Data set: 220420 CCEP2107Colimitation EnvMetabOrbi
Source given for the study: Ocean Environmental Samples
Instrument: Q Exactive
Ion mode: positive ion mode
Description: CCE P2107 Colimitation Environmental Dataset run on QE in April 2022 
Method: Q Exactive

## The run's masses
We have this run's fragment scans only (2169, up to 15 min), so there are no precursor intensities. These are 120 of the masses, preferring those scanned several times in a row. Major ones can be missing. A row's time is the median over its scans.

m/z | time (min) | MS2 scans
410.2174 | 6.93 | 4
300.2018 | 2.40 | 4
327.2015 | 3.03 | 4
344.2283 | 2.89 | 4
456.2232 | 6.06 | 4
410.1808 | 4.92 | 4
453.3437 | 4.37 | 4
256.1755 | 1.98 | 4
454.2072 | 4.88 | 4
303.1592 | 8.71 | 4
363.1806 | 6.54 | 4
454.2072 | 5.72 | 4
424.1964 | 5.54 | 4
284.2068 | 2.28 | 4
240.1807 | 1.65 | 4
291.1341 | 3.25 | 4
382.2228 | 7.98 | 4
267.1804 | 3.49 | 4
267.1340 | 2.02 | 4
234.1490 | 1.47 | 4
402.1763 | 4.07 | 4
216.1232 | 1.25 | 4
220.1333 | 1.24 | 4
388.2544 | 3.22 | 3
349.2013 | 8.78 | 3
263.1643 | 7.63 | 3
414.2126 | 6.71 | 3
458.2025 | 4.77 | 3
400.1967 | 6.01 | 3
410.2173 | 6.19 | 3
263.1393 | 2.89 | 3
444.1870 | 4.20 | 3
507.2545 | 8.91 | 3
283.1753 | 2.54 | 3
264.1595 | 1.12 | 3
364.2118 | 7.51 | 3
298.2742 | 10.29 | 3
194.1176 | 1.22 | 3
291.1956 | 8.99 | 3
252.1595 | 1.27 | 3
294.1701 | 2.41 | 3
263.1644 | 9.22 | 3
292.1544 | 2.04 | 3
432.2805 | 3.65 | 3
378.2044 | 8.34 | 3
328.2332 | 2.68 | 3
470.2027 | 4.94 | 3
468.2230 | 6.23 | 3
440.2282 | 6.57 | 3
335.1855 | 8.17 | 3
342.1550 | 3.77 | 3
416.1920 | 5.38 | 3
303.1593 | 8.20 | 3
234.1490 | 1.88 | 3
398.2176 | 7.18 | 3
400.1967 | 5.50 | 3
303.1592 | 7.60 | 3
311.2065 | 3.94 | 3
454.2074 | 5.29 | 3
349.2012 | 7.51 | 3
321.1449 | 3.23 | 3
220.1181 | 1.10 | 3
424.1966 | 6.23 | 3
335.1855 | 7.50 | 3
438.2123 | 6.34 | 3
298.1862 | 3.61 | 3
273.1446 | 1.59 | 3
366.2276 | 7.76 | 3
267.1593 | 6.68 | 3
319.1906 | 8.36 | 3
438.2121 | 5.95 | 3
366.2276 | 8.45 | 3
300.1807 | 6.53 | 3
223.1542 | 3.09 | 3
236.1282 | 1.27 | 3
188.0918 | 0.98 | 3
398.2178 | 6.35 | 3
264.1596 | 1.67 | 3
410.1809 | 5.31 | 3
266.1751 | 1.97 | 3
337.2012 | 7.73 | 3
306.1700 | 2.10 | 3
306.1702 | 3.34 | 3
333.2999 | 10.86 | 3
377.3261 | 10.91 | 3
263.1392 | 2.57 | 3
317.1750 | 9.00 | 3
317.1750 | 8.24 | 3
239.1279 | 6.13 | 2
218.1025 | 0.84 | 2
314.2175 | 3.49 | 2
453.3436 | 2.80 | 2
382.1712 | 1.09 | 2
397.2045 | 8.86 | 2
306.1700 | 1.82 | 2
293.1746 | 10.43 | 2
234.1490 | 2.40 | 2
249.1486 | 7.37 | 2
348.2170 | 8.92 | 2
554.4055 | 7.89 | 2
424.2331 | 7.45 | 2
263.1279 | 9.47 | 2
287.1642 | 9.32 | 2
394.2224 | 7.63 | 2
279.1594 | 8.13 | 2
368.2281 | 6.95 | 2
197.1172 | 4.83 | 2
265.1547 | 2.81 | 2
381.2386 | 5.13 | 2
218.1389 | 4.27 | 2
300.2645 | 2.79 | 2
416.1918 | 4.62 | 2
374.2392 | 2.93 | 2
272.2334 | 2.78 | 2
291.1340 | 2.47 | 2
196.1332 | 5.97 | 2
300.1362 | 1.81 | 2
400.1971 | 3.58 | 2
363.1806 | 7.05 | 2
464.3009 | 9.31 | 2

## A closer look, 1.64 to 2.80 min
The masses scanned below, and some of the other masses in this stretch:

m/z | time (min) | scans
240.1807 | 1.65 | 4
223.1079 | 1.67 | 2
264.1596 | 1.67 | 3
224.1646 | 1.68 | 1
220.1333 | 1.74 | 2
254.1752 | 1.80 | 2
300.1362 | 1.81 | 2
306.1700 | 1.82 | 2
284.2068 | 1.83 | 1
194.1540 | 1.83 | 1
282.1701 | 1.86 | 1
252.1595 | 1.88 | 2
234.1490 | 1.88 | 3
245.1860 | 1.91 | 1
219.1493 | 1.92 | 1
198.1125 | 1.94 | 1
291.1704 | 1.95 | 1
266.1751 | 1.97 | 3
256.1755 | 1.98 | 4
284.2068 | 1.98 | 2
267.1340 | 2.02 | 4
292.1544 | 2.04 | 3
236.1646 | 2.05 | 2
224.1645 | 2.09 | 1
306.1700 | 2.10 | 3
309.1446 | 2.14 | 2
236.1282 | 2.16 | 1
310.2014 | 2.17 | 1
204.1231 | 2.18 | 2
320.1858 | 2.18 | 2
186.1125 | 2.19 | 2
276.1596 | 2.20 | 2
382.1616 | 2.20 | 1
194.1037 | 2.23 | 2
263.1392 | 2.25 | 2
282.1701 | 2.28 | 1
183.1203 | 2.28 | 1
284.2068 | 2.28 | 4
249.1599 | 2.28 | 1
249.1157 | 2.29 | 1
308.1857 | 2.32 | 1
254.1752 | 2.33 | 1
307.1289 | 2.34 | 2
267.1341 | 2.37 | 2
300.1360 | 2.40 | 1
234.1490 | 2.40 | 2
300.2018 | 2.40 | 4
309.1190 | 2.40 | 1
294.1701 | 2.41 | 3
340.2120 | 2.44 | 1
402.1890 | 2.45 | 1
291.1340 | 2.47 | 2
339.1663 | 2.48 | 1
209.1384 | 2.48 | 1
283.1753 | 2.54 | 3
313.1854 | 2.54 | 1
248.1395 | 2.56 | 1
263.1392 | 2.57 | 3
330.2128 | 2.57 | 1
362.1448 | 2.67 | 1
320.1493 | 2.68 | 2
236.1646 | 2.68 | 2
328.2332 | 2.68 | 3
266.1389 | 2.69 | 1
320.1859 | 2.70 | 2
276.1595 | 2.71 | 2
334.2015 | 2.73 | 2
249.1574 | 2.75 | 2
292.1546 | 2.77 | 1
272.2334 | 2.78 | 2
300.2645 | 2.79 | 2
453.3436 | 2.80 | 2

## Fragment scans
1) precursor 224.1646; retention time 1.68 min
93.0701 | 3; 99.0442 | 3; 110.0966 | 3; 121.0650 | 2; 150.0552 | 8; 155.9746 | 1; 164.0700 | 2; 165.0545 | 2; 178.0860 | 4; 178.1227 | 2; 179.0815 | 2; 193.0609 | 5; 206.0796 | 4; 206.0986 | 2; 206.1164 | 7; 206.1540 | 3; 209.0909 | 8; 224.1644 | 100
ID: Tentative composition C13H22NO2+. This spectrum alone may not be enough to confirm it.

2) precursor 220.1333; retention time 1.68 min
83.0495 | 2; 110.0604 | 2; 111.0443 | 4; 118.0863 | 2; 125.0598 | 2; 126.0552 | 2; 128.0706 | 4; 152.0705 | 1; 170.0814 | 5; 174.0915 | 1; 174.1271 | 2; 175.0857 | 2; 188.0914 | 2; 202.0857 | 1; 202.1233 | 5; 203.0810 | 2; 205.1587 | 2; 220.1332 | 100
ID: The ion is C13H18NO2+. Possibly formed in the source.
Fragment ions:
- 220.1332: C13H18NO2+ precursor
- 202.1233: C13H16NO+ (H2O lost)
- 174.1271: C12H16N+ (CH2O2 lost)
- 174.0915: C11H12NO+ (C2H6O lost)
- 152.0705: C8H10NO2+ (C5H8 lost)
- 128.0706: C6H10NO2+ (C7H8 lost)
- 126.0552: C6H8NO2+ (C7H10 lost)
- 125.0598: C7H9O2+ (C6H9N lost)
- 118.0863: C5H12NO2+
- 111.0443: C6H7O2+
- 110.0604: C6H8NO+
- 83.0495: C5H7O+

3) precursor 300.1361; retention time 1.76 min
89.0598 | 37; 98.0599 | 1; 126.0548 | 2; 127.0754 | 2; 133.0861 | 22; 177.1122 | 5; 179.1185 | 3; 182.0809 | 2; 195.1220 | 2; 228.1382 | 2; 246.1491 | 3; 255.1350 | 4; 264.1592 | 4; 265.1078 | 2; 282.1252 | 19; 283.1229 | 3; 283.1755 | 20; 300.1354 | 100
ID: Mass differences fit H2O to 282.1252, HCl to 264.1592. Small ions: 89.0598 C4H9O2+. Possible markers: 89.0598 (polyethylene glycol unit). No formula scored well. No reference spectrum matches.

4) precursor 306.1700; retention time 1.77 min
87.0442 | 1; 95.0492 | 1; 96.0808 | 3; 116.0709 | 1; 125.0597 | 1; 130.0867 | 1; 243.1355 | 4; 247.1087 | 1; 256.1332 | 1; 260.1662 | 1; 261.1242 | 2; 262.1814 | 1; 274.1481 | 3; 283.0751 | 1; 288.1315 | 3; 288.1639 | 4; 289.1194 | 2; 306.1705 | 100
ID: Tentative composition C17H24NO4+.

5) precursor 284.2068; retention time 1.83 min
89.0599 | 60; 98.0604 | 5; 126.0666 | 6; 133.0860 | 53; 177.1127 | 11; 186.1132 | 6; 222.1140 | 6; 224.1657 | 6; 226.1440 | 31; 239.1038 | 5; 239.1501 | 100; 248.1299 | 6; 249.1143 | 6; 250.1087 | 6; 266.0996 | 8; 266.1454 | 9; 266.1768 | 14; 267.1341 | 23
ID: Likely formula C12H26O6 ([M+NH4]+, ion C12H30NO6+). Class: Organooxygen compounds.
Possible structures for C12H26O6 [M+NH4]+ (probability):
- 41% 3,6,9,12,15-Pentaoxaheptadecan-1-ol, CCOCCOCCOCCOCCOCCO
- 59% none of these
Fragment ions:
- 239.1501: C10H23O6+ (C2H7N lost)
- 186.1132: C9H16NO3+
- 89.0599: C4H9O2+

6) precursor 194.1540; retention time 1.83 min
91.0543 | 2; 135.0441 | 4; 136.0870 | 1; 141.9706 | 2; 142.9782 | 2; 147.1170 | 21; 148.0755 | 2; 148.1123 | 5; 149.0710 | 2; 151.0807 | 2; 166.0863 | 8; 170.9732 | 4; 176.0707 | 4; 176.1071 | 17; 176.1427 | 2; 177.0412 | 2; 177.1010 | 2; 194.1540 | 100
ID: Likely formula C12H19NO ([M+H]+, ion C12H20NO+).

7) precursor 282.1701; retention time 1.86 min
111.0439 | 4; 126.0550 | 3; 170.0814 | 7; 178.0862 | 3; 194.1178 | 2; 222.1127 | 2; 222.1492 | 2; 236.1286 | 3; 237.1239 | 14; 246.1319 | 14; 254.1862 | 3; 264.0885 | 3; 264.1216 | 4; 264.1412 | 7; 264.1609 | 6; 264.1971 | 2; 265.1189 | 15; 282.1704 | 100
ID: Likely formula C15H23NO4 ([M+H]+, ion C15H24NO4+).

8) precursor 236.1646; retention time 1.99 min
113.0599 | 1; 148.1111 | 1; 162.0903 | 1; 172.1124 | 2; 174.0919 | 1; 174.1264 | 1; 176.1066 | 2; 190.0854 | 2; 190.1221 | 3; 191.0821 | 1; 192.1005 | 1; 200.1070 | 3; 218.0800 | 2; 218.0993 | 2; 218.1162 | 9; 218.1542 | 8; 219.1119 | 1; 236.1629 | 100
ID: Mass differences fit H2O to 218.1542, C2H6O to 190.1221. Small ions: 113.0599 C6H9O2+. No formula scored well. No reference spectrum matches.

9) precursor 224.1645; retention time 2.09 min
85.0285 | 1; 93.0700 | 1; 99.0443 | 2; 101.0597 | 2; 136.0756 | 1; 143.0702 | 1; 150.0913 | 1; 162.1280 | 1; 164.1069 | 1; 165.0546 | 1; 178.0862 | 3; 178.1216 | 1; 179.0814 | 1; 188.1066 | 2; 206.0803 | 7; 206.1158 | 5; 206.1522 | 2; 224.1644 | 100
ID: Tentative composition C13H22NO2+. Possibly formed in the source.

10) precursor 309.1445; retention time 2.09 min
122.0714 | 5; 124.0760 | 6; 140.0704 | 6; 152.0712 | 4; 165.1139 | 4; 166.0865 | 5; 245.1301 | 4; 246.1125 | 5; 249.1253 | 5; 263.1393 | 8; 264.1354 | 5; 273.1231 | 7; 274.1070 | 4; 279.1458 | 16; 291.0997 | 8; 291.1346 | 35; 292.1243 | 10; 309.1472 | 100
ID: Mass differences fit H2O to 291.1346, H2O + NH3 to 274.1070, 2 H2O to 273.1231, CH2O2 to 263.1393. Small ions: 166.0865 C9H12NO2+, 165.1139 C8H13N4+, 152.0712 C8H10NO2+, 140.0704 C7H10NO2+, 124.0760 C7H10NO+, 122.0714 C6H8N3+. No formula scored well. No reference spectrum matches.

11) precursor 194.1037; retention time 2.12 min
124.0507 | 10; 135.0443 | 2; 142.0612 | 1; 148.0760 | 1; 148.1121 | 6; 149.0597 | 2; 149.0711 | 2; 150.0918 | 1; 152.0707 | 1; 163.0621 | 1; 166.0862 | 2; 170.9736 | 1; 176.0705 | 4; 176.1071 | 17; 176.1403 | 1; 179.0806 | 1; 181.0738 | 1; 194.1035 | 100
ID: Tentative composition C8H12N5O+.

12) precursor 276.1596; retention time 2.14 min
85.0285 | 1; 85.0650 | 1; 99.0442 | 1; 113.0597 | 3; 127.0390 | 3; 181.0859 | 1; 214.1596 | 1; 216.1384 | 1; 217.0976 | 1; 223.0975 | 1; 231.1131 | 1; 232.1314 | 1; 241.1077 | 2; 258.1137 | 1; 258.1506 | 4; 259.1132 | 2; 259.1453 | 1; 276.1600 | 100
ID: The ion is C16H22NO3+. This scan alone may not settle the call.
Possible structures for C16H21NO3 [M+H]+ (probability):
- 16% Annotine, CC12CC34C5CCCN3CC=CC4(O)C1CC5OC2=O
- 84% none of these
Fragment ions:
- 276.1600: C16H22NO3+ precursor
- 216.1384: C14H18NO+ (C2H4O2 lost)
- 214.1596: C15H20N+ (CH2O3 lost)
- 181.0859: C10H13O3+ (C6H9N lost)
- 127.0390: C6H7O3+
- 113.0597: C6H9O2+
- 99.0442: C5H7O2+
- 85.0650: C5H9O+
- 85.0285: C4H5O2+

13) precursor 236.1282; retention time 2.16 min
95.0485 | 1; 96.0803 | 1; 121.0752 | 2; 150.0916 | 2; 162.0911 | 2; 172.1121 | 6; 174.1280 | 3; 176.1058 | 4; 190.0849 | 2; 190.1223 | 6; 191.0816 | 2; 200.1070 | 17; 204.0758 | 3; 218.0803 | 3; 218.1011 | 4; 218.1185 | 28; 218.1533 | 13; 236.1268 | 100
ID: Mass differences fit H2O to 218.1185, 2 H2O to 200.1070, CH2O2 to 190.1223, CH2O2 + H2O to 172.1121. Small ions: 174.1280 C12H16N+, 172.1121 C12H14N+, 162.0911 C10H12NO+, 150.0916 C9H12NO+. No formula scored well. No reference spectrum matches.

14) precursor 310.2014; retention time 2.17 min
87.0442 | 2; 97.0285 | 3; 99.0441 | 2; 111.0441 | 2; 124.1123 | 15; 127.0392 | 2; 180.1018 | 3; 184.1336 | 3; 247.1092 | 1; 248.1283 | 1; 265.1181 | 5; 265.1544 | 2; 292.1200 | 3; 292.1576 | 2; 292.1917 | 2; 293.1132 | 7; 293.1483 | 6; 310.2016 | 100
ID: Tentative composition C17H28NO4+.
Fragment ions:
- 310.2016: C17H28NO4+ precursor
- 292.1917: C17H26NO3+ (H2O lost)
- 248.1283: C14H18NO3+
- 184.1336: C10H18NO2+
- 180.1018: C10H14NO2+
- 127.0392: C6H7O3+
- 124.1123: C8H14N+
- 111.0441: C6H7O2+
- 99.0441: C5H7O2+
- 97.0285: C5H5O2+
- 87.0442: C4H7O2+

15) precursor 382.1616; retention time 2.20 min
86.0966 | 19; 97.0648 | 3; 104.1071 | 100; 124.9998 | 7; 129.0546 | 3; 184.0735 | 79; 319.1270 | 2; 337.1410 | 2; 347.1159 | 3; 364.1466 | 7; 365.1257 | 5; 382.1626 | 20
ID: Small ions: 104.1071 C5H14NO+, 86.0966 C5H12N+. Possible markers: 104.1071 (choline). Ranked ion formulas (unconfirmed): C15H29NO8P+ 0.14. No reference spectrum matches.

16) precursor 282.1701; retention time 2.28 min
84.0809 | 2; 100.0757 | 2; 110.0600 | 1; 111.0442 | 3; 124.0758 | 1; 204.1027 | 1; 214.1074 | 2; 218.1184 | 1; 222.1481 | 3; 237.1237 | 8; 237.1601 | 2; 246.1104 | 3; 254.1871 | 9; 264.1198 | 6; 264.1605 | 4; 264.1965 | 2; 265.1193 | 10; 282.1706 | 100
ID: Tentative composition C15H24NO4+.

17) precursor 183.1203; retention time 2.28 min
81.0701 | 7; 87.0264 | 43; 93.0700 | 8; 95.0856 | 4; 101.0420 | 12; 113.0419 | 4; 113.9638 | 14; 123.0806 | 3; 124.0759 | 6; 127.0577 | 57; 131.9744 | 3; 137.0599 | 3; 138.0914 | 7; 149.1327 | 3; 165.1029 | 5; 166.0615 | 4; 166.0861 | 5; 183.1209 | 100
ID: Tentative composition C11H19S+.
Fragment ions:
- 183.1209: C11H19S+ precursor
- 149.1327: C11H17+ (H2S lost)
- 127.0577: C7H11S+ (C4H8 lost)
- 113.0419: C6H9S+ (C5H10 lost)
- 101.0420: C5H9S+ (C6H10 lost)
- 95.0856: C7H11+ (C4H8S lost)
- 93.0700: C7H9+ (C4H10S lost)
- 87.0264: C4H7S+ (C7H12 lost)
- 81.0701: C6H9+

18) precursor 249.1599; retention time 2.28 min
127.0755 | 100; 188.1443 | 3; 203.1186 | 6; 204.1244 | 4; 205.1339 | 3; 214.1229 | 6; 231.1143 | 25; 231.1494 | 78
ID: The ion is C14H21N2O2+.
Fragment ions:
- 231.1494: C14H19N2O+ (H2O lost)
- 214.1229: C14H16NO+ (H2O + NH3 lost)
- 203.1186: C12H15N2O+ (C2H6O lost)
- 127.0755: C7H11O2+

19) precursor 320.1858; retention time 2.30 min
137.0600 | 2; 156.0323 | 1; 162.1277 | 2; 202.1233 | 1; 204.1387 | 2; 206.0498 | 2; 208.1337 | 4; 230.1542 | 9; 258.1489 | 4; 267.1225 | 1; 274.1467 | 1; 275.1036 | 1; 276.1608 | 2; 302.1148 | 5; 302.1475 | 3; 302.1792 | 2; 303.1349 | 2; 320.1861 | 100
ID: Tentative composition C18H26NO4+.
Fragment ions:
- 320.1861: C18H26NO4+ precursor
- 258.1489: C16H20NO2+ (C2H6O2 lost)
- 230.1542: C15H20NO+ (C3H6O3 lost)
- 208.1337: C12H18NO2+
- 204.1387: C13H18NO+
- 202.1233: C13H16NO+
- 162.1277: C11H16N+
- 137.0600: C8H9O2+

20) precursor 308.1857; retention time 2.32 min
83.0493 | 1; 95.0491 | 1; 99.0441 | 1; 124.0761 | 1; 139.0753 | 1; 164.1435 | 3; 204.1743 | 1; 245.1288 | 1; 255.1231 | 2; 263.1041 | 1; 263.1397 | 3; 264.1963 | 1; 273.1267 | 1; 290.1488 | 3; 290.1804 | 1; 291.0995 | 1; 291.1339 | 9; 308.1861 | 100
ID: Tentative composition C17H26NO4+. This scan alone may not settle the call.

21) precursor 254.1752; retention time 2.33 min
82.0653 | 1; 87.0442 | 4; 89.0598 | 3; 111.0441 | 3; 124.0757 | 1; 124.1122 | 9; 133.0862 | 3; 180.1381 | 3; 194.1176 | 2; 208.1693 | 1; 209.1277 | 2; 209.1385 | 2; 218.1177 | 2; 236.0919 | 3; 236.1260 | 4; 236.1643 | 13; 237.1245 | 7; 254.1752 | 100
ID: Likely formula C14H23NO3 ([M+H]+, ion C14H24NO3+).
Fragment ions:
- 254.1752: C14H24NO3+ precursor
- 236.1643: C14H22NO2+ (H2O lost)
- 208.1693: C13H22NO+ (CH2O2 lost)
- 194.1176: C11H16NO2+ (C3H8O lost)
- 180.1381: C11H18NO+ (C3H6O2 lost)
- 124.1122: C8H14N+
- 124.0757: C7H10NO+
- 111.0441: C6H7O2+
- 87.0442: C4H7O2+
- 82.0653: C5H8N+

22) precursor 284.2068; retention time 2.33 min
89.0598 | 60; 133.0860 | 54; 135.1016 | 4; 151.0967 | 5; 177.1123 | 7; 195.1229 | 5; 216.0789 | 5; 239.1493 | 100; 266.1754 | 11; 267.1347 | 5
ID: Tentatively 3,6,9,12,15-Pentaoxaheptadecan-1-ol, CCOCCOCCOCCOCCOCCO (C12H26O6, [M+NH4]+). Class: Organooxygen compounds.
Possible structures for C12H26O6 [M+NH4]+ (probability):
- 54% 3,6,9,12,15-Pentaoxaheptadecan-1-ol, CCOCCOCCOCCOCCOCCO
- 46% none of these
Fragment ions:
- 239.1493: C10H23O6+ (C2H7N lost)
- 195.1229: C8H19O5+ (C4H11NO lost)
- 151.0967: C6H15O4+
- 89.0598: C4H9O2+

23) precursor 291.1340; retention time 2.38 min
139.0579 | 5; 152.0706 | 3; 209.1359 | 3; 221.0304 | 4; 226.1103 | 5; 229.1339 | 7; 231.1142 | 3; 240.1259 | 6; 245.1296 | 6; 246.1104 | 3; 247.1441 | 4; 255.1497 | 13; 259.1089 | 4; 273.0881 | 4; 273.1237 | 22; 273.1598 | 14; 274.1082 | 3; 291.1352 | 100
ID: Tentative composition C15H19N2O4+.
Fragment ions:
- 291.1352: C15H19N2O4+ precursor
- 274.1082: C15H16NO4+ (NH3 lost)
- 273.1237: C15H17N2O3+ (H2O lost)
- 259.1089: C14H15N2O3+ (CH4O lost)
- 247.1441: C14H19N2O2+ (CO2 lost)
- 245.1296: C14H17N2O2+ (CH2O2 lost)
- 229.1339: C14H17N2O+ (CH2O3 lost)
- 226.1103: C14H14N2O+•
- 152.0706: C8H10NO2+

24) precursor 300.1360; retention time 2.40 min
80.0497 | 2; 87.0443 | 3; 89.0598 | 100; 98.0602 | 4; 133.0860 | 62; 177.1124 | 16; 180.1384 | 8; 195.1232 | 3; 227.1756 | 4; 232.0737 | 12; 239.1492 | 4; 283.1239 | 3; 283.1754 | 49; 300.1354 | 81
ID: Mass differences fit C5H8 to 232.0737. Small ions: 89.0598 C4H9O2+. Possible markers: 89.0598 (polyethylene glycol unit). No formula scored well. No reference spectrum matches.

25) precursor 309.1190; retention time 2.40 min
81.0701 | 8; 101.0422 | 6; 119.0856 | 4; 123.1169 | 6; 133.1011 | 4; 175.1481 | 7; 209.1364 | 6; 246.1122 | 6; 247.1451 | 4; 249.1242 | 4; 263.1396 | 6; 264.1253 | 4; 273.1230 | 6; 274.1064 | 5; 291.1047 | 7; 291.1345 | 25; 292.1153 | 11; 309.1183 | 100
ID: Small ions: 81.0701 C6H9+. No formula scored well. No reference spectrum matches.

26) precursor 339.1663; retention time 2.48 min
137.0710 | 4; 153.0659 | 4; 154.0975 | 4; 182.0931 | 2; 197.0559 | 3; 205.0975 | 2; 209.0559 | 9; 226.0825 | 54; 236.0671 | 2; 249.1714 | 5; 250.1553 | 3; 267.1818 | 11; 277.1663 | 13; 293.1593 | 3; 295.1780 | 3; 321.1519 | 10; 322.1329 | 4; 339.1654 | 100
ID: Tentative composition C15H23N4O5+.
Fragment ions:
- 339.1654: C15H23N4O5+ precursor
- 277.1663: C14H21N4O2+ (CH2O3 lost)
- 267.1818: C13H23N4O2+ (C2O3 lost)
- 250.1553: C13H20N3O2+ (C2H3NO3 lost)
- 249.1714: C13H21N4O+ (C2H2O4 lost)
- 236.0671: C10H10N3O4+
- 226.0825: C9H12N3O4+
- 209.0559: C9H9N2O4+
- 205.0975: C11H13N2O2+
- 197.0559: C8H9N2O4+
- 182.0931: C8H12N3O2+
- 154.0975: C7H12N3O+
- 153.0659: C7H9N2O2+
- 137.0710: C7H9N2O+

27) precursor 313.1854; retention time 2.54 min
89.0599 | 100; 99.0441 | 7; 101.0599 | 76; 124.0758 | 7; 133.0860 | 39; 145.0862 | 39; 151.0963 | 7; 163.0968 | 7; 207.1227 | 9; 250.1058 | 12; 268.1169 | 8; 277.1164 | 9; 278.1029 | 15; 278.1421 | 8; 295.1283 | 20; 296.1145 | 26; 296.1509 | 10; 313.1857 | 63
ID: Likely formula C13H28O8 ([M+H]+, ion C13H29O8+). Class: Glycerolipids.
Fragment ions:
- 313.1857: C13H29O8+ precursor
- 207.1227: C9H19O5+
- 163.0968: C7H15O4+
- 151.0963: C6H15O4+
- 101.0599: C5H9O2+
- 99.0441: C5H7O2+
- 89.0599: C4H9O2+

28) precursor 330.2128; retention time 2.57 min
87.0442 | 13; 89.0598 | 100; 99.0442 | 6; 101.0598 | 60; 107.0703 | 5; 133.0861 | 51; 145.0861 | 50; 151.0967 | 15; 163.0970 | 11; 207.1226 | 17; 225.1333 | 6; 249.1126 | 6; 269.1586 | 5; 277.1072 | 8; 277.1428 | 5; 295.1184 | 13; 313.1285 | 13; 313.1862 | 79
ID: Appears at about the same time as scan 27, and the two masses fit one molecule, C13H28O8, as [M+H]+ there and [M+NH4]+ here. The ion is then C13H32NO8+.
Possible structures for C13H28O8 [M+NH4]+ (probability):
- 7% OCCOCCOCCOCC(O)COCCOCCO (in silico)
- 4% OCCOCCOCCOCCOCC(O)COCCO (in silico)
- 3% pentaerythritol ethoxylate (3/4 EO/OH), OCCOCC(COCCO)(COCCO)COCCO
- 86% none of these
Fragment ions:
- 313.1862: C13H29O8+ (NH3 lost)
- 225.1333: C9H21O6+
- 163.0970: C7H15O4+
- 151.0967: C6H15O4+
- 107.0703: C4H11O3+
- 101.0598: C5H9O2+
- 99.0442: C5H7O2+
- 89.0598: C4H9O2+
- 87.0442: C4H7O2+

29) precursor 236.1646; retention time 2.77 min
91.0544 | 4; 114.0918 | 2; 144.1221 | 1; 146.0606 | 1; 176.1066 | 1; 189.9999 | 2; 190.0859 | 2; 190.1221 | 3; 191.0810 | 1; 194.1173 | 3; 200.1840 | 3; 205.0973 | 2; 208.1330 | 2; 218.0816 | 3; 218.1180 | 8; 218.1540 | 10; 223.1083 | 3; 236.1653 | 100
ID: The ion is C14H22NO2+.

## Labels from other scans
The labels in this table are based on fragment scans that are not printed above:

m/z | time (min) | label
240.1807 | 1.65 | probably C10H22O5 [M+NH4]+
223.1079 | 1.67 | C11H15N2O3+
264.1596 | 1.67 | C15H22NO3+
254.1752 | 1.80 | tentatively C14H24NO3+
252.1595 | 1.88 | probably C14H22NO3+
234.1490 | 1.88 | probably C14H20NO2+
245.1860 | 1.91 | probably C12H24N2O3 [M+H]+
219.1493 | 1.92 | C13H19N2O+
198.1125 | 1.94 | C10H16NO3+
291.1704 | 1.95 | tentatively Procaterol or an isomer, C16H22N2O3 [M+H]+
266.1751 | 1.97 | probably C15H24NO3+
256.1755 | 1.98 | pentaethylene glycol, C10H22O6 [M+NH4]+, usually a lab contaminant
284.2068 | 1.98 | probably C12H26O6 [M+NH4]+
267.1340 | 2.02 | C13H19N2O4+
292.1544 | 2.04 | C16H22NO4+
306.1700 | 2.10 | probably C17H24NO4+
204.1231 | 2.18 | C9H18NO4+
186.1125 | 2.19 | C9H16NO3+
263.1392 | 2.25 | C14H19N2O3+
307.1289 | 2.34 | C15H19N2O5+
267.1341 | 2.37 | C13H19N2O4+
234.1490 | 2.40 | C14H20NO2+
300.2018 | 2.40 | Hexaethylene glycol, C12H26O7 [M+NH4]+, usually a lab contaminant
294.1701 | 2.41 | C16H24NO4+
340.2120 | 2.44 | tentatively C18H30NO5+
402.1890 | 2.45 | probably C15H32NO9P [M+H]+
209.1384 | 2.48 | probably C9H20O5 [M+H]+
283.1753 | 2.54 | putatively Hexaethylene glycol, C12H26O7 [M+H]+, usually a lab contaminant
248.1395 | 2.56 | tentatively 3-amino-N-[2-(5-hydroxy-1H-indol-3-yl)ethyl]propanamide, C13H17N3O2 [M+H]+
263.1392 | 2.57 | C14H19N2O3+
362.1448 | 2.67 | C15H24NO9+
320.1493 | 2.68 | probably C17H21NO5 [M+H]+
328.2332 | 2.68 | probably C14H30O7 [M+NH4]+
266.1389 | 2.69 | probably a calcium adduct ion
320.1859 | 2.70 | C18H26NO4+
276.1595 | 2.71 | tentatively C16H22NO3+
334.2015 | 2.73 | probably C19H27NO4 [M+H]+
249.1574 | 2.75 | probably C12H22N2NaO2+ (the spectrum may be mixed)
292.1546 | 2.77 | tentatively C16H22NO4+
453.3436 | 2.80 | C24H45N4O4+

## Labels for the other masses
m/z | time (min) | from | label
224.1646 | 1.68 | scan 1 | tentatively C13H22NO2+
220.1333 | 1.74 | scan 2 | C13H18NO2+
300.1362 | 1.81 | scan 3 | unknown
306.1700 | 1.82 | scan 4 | tentatively C17H24NO4+
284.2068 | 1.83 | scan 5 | probably C12H26O6 [M+NH4]+
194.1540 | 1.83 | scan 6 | probably C12H19NO [M+H]+
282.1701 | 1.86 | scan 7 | probably C15H23NO4 [M+H]+
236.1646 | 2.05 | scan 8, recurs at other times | unknown (perhaps background, or a peak's tail)
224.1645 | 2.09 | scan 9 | tentatively C13H22NO2+
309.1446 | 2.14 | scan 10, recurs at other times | unknown (perhaps background, or a peak's tail)
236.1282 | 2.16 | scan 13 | unknown
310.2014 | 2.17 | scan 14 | tentatively C17H28NO4+
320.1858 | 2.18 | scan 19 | tentatively C18H26NO4+
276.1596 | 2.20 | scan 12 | probably C16H22NO3+
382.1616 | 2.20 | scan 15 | unknown
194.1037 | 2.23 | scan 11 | tentatively C8H12N5O+
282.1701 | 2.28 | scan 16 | tentatively C15H24NO4+
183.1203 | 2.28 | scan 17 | tentatively C11H19S+
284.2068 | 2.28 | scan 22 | tentatively 3,6,9,12,15-Pentaoxaheptadecan-1-ol, C12H26O6 [M+NH4]+, usually a lab contaminant
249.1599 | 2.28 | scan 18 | C14H21N2O2+
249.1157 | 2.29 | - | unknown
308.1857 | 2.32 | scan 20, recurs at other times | tentatively C17H26NO4+ (perhaps background, or a peak's tail)
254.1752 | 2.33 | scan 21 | probably C14H23NO3 [M+H]+
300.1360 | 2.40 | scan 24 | unknown
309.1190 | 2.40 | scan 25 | unknown
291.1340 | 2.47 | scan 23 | tentatively C15H19N2O4+
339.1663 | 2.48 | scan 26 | tentatively C15H23N4O5+
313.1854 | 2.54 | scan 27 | probably C13H28O8 [M+H]+
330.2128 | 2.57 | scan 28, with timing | probably [M+NH4]+ of the molecule that gives 313.1854 (C13H28O8)
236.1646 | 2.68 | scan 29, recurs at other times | probably C14H22NO2+ (perhaps background, or a peak's tail)
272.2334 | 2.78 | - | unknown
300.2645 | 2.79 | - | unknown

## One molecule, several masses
- At 2.54 min, 2 masses probably come from one molecule, C13H28O8: 313.1854 [M+H]+ and 330.2128 [M+NH4]+.